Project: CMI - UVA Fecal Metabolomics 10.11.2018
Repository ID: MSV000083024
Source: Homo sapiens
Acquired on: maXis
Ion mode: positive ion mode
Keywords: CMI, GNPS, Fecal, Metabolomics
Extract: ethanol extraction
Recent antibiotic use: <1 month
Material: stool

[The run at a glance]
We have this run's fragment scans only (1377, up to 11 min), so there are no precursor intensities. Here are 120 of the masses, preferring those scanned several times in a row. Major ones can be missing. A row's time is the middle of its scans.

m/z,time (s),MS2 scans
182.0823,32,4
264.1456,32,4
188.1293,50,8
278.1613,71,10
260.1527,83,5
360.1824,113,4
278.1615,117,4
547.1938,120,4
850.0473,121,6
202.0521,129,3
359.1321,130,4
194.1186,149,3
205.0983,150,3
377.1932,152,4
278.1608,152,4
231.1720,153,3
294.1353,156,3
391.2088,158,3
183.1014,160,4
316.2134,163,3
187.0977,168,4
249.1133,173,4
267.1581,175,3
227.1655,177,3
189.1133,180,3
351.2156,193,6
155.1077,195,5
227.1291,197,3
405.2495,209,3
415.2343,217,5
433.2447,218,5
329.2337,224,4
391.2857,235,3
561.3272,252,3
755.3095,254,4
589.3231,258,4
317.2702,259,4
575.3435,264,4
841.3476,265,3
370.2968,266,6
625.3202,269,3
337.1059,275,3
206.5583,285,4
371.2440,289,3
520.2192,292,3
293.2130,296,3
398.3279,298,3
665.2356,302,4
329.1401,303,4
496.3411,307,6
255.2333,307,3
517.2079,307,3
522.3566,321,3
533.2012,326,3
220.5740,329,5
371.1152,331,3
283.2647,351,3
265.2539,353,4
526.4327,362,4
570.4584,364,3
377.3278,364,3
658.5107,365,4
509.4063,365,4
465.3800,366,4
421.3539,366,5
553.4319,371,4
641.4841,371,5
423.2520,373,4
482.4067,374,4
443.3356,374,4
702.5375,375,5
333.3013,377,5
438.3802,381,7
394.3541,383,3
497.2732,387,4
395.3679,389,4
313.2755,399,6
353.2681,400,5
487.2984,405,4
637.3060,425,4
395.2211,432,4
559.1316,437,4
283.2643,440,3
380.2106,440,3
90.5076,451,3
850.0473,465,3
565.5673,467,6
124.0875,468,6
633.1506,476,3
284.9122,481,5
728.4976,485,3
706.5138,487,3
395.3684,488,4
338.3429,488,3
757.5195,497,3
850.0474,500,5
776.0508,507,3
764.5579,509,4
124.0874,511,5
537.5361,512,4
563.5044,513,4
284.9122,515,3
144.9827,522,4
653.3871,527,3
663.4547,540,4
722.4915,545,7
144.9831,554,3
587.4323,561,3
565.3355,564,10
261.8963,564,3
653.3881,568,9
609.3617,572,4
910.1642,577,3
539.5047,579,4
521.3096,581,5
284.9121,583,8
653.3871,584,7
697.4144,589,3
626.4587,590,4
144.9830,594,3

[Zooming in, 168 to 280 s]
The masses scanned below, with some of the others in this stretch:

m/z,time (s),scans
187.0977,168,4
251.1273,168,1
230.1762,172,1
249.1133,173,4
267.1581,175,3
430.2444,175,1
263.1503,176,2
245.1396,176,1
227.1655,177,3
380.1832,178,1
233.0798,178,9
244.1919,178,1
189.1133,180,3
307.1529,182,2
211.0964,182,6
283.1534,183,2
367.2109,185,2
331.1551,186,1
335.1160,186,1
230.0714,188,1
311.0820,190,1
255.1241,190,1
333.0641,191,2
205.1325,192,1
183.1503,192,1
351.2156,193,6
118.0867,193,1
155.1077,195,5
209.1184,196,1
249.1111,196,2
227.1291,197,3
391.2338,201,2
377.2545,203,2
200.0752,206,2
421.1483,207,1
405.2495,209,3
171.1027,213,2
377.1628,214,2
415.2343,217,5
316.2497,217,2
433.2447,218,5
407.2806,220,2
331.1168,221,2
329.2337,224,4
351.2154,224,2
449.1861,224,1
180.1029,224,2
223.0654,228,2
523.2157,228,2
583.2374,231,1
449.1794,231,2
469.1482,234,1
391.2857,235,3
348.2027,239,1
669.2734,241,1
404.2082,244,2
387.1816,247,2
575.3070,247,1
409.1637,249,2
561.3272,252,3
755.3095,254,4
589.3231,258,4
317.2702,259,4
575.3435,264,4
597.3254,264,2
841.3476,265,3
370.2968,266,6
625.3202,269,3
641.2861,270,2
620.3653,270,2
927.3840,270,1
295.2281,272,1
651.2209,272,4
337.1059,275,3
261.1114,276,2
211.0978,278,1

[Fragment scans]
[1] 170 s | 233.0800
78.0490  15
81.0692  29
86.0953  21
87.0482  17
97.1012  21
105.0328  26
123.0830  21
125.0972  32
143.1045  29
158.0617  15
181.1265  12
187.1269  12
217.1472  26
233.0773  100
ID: Low-mass fragments fit 97.1012 C7H13+. No confident formula. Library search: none.

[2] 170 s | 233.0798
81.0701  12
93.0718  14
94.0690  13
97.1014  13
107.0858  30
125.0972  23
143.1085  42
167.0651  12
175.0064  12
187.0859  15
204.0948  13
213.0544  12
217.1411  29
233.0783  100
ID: Low-mass fragments fit 107.0858 C8H11+, 97.1014 C7H13+, 81.0701 C6H9+. No confident formula. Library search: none.

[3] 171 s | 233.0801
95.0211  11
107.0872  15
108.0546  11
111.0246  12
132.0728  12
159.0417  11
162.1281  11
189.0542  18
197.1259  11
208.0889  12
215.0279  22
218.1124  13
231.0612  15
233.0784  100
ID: Low-mass fragments fit 107.0872 C8H11+. No confident formula. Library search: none.

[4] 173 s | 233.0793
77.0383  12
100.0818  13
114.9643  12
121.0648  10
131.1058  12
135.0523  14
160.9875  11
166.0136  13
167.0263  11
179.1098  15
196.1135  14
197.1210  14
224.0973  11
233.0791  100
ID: Best ion formula, uncertain: C11H14NaO4+. A better scan would help confirm this. Some main peaks are unassigned, so the spectrum may be mixed.

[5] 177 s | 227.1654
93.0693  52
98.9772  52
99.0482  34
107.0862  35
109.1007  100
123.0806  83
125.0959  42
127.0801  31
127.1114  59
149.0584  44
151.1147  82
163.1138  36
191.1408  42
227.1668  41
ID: Best ion formula, uncertain: C13H23O3+.

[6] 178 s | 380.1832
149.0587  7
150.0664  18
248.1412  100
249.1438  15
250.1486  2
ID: [M+H]+ of C18H25N3O6, probably CCCCCC(=O)Cc1cnc2ccn(C3OC(CO)C(O)C3O)c(=O)n12. Class: Pyrimidine nucleosides.
Structure candidates for C18H25N3O6 [M+H]+, most likely first: 0.76 CCCCCC(=O)Cc1cnc2ccn(C3OC(CO)C(O)C3O)c(=O)n12; 0.24 other
Fragment ions: 248.1412: C13H18N3O2+ (piece *n1ccc2ncc(CC(=O)CCCCC)n2c1=O); 150.0664: C7H8N3O+

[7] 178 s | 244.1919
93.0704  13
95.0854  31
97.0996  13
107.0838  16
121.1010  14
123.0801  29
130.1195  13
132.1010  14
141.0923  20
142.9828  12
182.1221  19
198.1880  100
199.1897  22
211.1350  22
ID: Composition C13H26NO3+; not identified further.

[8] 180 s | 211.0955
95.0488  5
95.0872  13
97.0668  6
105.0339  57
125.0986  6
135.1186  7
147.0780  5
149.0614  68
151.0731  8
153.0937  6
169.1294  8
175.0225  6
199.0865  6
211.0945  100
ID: Tentative formulas, best first: C11H15O4+, score 0.71. If right, neutral C11H14O4, [M+H]+. Assuming C11H15O4+: peaks explained: 149.0614 C9H9O2+, 105.0339 C7H5O+, 95.0872 C7H11+, 95.0488 C6H7O+. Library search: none.

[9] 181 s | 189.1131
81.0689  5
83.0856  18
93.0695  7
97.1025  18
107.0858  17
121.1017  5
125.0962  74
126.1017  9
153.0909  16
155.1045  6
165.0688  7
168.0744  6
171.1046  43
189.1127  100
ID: [M+H]+ of C9H16O4; best candidate, uncertain: Azelaic acid, O=C(O)CCCCCCCC(=O)O. Class: Fatty Acyls.
Structure candidates for C9H16O4 [M+H]+, most likely first: 0.68 Azelaic acid, O=C(O)CCCCCCCC(=O)O; 0.32 other
Fragment ions: 189.1127: precursor; 153.0909: C9H13O2+ (2 H2O lost); 125.0962: C8H13O+ (CH2O2 + H2O lost); 107.0858: C8H11+; 97.1025: C7H13+ (C2H4O4 lost); 93.0695: C7H9+; 83.0856: C6H11+

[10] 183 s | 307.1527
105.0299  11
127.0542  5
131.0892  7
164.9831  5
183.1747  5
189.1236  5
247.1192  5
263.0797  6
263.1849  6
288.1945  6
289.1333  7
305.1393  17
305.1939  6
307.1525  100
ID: Best ion formula, uncertain: C15H24NaO5+.

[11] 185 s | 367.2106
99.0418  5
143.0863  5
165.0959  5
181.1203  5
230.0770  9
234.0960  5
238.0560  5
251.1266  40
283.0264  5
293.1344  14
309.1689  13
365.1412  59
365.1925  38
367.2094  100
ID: Best ion formula, uncertain: C18H32NaO6+. A better scan would help confirm this.

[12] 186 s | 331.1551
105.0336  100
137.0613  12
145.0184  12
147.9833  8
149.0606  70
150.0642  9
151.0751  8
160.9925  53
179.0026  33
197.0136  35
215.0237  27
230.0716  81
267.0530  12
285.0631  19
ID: Likely formula C19H22O5 ([M+H]+, ion C19H23O5+).

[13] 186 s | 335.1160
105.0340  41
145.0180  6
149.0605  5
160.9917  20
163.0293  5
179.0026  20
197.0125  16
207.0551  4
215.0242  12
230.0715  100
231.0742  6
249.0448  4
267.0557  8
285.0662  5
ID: Best ion formula, uncertain: C15H19N4O3S+. A better scan would help confirm this.
Fragment ions: 267.0557: C10H11N4O3S+ (C5H8 lost); 249.0448: C10H9N4O2S+ (C5H10O lost); 230.0715: C15H8N3+; 215.0242: C6H7N4O3S+; 197.0125: C6H5N4O2S+; 149.0605: C9H9O2+; 105.0340: C7H5O+

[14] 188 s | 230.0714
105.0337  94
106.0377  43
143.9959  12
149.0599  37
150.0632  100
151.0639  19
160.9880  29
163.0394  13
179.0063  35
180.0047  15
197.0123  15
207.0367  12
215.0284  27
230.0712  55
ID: No confident formula. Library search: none.

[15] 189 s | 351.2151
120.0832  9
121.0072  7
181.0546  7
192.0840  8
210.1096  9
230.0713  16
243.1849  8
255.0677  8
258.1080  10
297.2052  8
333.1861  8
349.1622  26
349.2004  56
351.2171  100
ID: Best ion formula, uncertain: C18H32NaO5+. A better scan would help confirm this.

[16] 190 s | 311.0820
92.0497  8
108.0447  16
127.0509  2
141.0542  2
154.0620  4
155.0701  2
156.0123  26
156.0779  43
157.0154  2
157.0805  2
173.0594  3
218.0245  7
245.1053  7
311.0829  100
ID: [M+H]+ of C12H14N4O4S, probably Sulfadimethoxine, COc1cc(NS(=O)(=O)c2ccc(N)cc2)nc(OC)n1. Class: Benzene and substituted derivatives.
Structure candidates for C12H14N4O4S [M+H]+, most likely first: 0.79 Sulfadimethoxine, COc1cc(NS(=O)(=O)c2ccc(N)cc2)nc(OC)n1; 0.09 sulphamoprine, COc1cc(OC)nc(NS(=O)(=O)c2ccc(N)cc2)n1; 0.05 Sulfadoxine, COc1ncnc(NS(=O)(=O)c2ccc(N)cc2)c1OC; 0.07 other
Fragment ions: 311.0829: precursor; 245.1053: C12H13N4O2+ (H2O2S lost); 218.0245: C6H8N3O4S+ (piece *S(=O)(=O)Nc1cc(OC)nc(OC)n1); 156.0779: C6H10N3O2+ (piece *Nc1cc(OC)nc(OC)n1); 156.0123: C6H6NO2S+ (piece *S(=O)(=O)c1ccc(N)cc1); 155.0701: C8H11O3+; 154.0620: C6H8N3O2+ (piece *Nc1cc(OC)nc(OC)n1); 108.0447: C6H6NO+; 92.0497: C6H6N+ (piece *c1ccc(N)cc1)

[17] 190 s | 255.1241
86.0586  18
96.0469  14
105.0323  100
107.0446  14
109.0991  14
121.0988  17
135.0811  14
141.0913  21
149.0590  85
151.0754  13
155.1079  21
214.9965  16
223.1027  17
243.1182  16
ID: Tentative formulas, best first: C14H15N4O+, score 0.23. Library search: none.

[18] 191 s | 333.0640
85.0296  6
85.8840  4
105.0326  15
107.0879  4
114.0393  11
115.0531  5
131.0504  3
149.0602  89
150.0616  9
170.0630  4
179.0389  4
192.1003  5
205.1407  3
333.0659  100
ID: Comes out with scan 16, and the two masses fit one molecule, C12H14N4O4S, as [M+H]+ there and [M+Na]+ here. [M+Na]+ of C12H14N4O4S, probably Sulfadimethoxine, COc1cc(NS(=O)(=O)c2ccc(N)cc2)nc(OC)n1. Class: Benzene and substituted derivatives. Another ion of the same compound would help confirm this.
Fragment ions: 333.0659: precursor; 149.0602: C9H9O2+; 85.0296: C4H5O2+

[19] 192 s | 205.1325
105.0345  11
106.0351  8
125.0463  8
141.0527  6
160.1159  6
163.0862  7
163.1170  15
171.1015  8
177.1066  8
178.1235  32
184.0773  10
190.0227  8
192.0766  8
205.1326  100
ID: Neutral losses: C3H6 to 163.0862. No confident formula. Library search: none.

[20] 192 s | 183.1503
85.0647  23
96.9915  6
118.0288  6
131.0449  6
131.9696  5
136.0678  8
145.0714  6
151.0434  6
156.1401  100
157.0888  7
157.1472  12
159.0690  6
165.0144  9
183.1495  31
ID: Likely formula C10H18N2O ([M+H]+, ion C10H19N2O+).
Fragment ions: 183.1495: precursor; 156.1401: C9H18NO+ (HCN lost); 85.0647: C5H9O+ (C5H10N2 lost)

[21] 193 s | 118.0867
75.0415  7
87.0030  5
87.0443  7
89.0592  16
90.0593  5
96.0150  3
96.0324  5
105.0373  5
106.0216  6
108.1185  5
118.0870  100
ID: Composition C5H12NO2+; not identified further.

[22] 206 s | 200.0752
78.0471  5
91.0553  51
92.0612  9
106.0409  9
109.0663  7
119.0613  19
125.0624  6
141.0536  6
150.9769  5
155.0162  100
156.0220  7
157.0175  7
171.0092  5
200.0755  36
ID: Composition C9H14NO2S+; not identified further. Class: Benzene and substituted derivatives. A better scan would help confirm this.
Fragment ions: 200.0755: precursor; 155.0162: C7H7O2S+ (C2H7N lost); 109.0663: C7H9O+ (C2H5NOS lost); 91.0553: C7H7+

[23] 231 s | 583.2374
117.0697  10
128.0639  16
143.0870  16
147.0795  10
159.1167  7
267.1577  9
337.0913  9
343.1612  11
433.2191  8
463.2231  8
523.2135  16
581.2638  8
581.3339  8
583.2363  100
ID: Low-mass fragments fit 143.0870 C11H11+. No confident formula. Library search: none.

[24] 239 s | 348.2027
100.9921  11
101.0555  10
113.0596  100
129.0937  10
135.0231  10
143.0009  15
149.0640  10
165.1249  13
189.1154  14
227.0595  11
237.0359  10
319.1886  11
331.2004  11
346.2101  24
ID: Best ion formula, uncertain: C16H30NO7+.
Fragment ions: 189.1154: C12H15NO+•; 113.0596: C6H9O2+

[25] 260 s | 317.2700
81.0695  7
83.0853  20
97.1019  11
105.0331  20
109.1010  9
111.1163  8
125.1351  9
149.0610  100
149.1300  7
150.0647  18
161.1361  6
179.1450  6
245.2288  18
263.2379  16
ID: Composition C18H37O4+; not identified further.

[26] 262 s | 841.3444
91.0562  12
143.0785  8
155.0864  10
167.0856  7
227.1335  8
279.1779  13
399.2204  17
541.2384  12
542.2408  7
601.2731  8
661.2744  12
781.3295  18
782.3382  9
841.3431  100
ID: Neutral losses: C2H4O2 to 781.3295. Low-mass fragments fit 155.0864 C12H11+. No confident formula. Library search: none.

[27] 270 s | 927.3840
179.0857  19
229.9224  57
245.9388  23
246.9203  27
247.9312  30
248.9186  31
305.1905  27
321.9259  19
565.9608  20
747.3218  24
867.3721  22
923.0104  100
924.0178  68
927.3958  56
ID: Neutral losses: C6H12O6 to 747.3218. No confident formula. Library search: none.

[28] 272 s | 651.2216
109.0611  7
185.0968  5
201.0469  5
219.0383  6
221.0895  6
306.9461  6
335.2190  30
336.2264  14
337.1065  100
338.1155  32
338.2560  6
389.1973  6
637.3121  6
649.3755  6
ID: Best ion formula, uncertain: C36H36NaO10+.
Fragment ions: 185.0968: C13H13O+

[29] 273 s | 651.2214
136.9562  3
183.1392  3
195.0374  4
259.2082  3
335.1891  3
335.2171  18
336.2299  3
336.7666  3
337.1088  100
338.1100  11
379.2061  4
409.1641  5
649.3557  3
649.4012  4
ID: Best ion formula, uncertain: C36H36NaO10+.

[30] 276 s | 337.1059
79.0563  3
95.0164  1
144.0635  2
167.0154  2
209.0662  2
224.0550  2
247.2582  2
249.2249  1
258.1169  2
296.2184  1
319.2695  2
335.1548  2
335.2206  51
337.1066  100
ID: Best ion formula, uncertain: C18H18NaO5+. Another ion of the same compound would help confirm this.

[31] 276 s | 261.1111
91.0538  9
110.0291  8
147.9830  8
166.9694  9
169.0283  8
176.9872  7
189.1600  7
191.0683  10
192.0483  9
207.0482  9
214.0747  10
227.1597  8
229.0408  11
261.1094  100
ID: Best ion formula, uncertain: C13H18NaO4+. A better scan would help confirm this.

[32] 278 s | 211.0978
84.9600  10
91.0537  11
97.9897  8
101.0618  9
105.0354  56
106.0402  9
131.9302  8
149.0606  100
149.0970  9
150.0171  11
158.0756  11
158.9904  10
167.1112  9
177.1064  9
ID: Likely formula C11H14O4 ([M+H]+, ion C11H15O4+).
Structure candidates for C11H14O4 [M+H]+, most likely first: 0.34 2-(2-Hydroxyethoxy)ethyl benzoate, O=C(OCCOCCO)c1ccccc1; 0.66 other
Fragment ions: 149.0970: C10H13O+ (CH2O3 lost); 149.0606: C9H9O2+ (C2H6O2 lost); 91.0537: C7H7+

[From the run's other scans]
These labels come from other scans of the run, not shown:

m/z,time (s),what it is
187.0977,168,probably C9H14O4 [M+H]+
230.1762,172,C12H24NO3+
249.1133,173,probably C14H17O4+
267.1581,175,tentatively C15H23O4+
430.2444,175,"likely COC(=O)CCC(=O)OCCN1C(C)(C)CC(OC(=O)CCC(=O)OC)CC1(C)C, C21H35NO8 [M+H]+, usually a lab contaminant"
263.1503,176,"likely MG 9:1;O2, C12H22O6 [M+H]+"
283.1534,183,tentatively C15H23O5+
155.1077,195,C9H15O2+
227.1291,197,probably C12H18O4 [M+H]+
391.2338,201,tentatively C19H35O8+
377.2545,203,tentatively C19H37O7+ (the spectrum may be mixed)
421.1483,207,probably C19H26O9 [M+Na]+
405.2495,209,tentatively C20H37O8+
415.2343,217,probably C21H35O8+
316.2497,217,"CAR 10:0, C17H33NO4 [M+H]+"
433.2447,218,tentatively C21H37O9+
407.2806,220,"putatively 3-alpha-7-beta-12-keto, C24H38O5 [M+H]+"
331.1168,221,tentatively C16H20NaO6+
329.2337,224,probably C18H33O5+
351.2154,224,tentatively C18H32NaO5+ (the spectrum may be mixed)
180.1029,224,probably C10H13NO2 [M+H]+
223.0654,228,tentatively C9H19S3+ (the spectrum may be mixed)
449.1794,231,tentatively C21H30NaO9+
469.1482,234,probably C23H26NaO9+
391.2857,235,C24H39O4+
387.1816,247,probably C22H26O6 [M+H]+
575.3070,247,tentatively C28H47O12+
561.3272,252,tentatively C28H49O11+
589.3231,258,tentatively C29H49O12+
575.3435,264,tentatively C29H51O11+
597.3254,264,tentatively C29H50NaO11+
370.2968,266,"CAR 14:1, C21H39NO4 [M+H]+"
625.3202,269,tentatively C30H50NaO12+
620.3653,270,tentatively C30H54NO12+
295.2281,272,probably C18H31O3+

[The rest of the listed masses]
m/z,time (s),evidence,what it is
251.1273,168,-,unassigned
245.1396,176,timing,probably [M+H-H2O]+ of the molecule that gives 263.1503 (likely MG 9:1;O2)
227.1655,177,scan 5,tentatively C13H23O3+
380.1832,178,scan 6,"likely CCCCCC(=O)Cc1cnc2ccn(C3OC(CO)C(O)C3O)c(=O)n12, C18H25N3O6 [M+H]+"
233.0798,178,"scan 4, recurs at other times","tentatively C11H14NaO4+ (the spectrum may be mixed) (perhaps background, or a peak's tail)"
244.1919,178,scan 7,probably C13H26NO3+
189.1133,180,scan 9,"tentatively Azelaic acid, C9H16O4 [M+H]+"
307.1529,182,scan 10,tentatively C15H24NaO5+
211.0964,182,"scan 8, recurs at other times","unassigned (perhaps background, or a peak's tail)"
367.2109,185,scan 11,tentatively C18H32NaO6+
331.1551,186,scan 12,probably C19H22O5 [M+H]+
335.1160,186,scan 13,tentatively C15H19N4O3S+
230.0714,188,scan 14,unassigned
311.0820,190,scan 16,"likely Sulfadimethoxine, C12H14N4O4S [M+H]+, often an added standard"
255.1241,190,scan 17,unassigned
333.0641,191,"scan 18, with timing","probably [M+Na]+ of the molecule that gives 311.0820 (likely Sulfadimethoxine), often an added standard"
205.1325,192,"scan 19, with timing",probably [M+Na]+ of the molecule that gives 183.1503 (C10H18N2O)
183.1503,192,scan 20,probably C10H18N2O [M+H]+
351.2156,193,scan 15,tentatively C18H32NaO5+
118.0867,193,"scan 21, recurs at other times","probably C5H12NO2+ (perhaps background, or a peak's tail)"
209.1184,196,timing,probably [M+H-H2O]+ of the molecule that gives 227.1291 (C12H18O4)
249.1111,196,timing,probably [M+Na]+ of the molecule that gives 227.1291 (C12H18O4)
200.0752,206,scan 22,probably C9H14NO2S+
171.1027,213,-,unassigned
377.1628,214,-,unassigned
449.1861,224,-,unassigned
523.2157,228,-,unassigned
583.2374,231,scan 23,unassigned
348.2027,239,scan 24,tentatively C16H30NO7+
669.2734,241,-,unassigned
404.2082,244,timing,probably [M+NH4]+ of the molecule that gives 387.1816 (C22H26O6)
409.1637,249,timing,probably [M+Na]+ of the molecule that gives 387.1816 (C22H26O6)
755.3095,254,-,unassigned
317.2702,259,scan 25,probably C18H37O4+
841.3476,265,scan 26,unassigned
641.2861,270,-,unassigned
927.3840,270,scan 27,unassigned
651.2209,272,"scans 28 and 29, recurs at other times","tentatively C36H36NaO10+ (perhaps background, or a peak's tail)"
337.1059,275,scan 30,tentatively C18H18NaO5+
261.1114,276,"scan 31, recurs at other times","tentatively C13H18NaO4+ (perhaps background, or a peak's tail)"
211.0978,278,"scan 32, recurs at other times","probably C11H14O4 [M+H]+ (perhaps background, or a peak's tail)"

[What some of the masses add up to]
- At 176 s, 2 masses probably come from one molecule, likely MG 9:1;O2 (C12H22O6): 263.1503 [M+H]+ and 245.1396 [M+H-H2O]+.
- At 190 s, 2 masses probably come from one molecule, likely Sulfadimethoxine (C12H14N4O4S), often an added standard: 311.0820 [M+H]+ and 333.0641 [M+Na]+.
- At 192 s, 2 masses probably come from one molecule, C10H18N2O: 183.1503 [M+H]+ and 205.1325 [M+Na]+.
- At 197 s, 3 masses probably come from one molecule, C12H18O4: 227.1291 [M+H]+, 249.1111 [M+Na]+ and 209.1184 [M+H-H2O]+.
- At 247 s, 3 masses probably come from one molecule, C22H26O6: 387.1816 [M+H]+, 409.1637 [M+Na]+ and 404.2082 [M+NH4]+.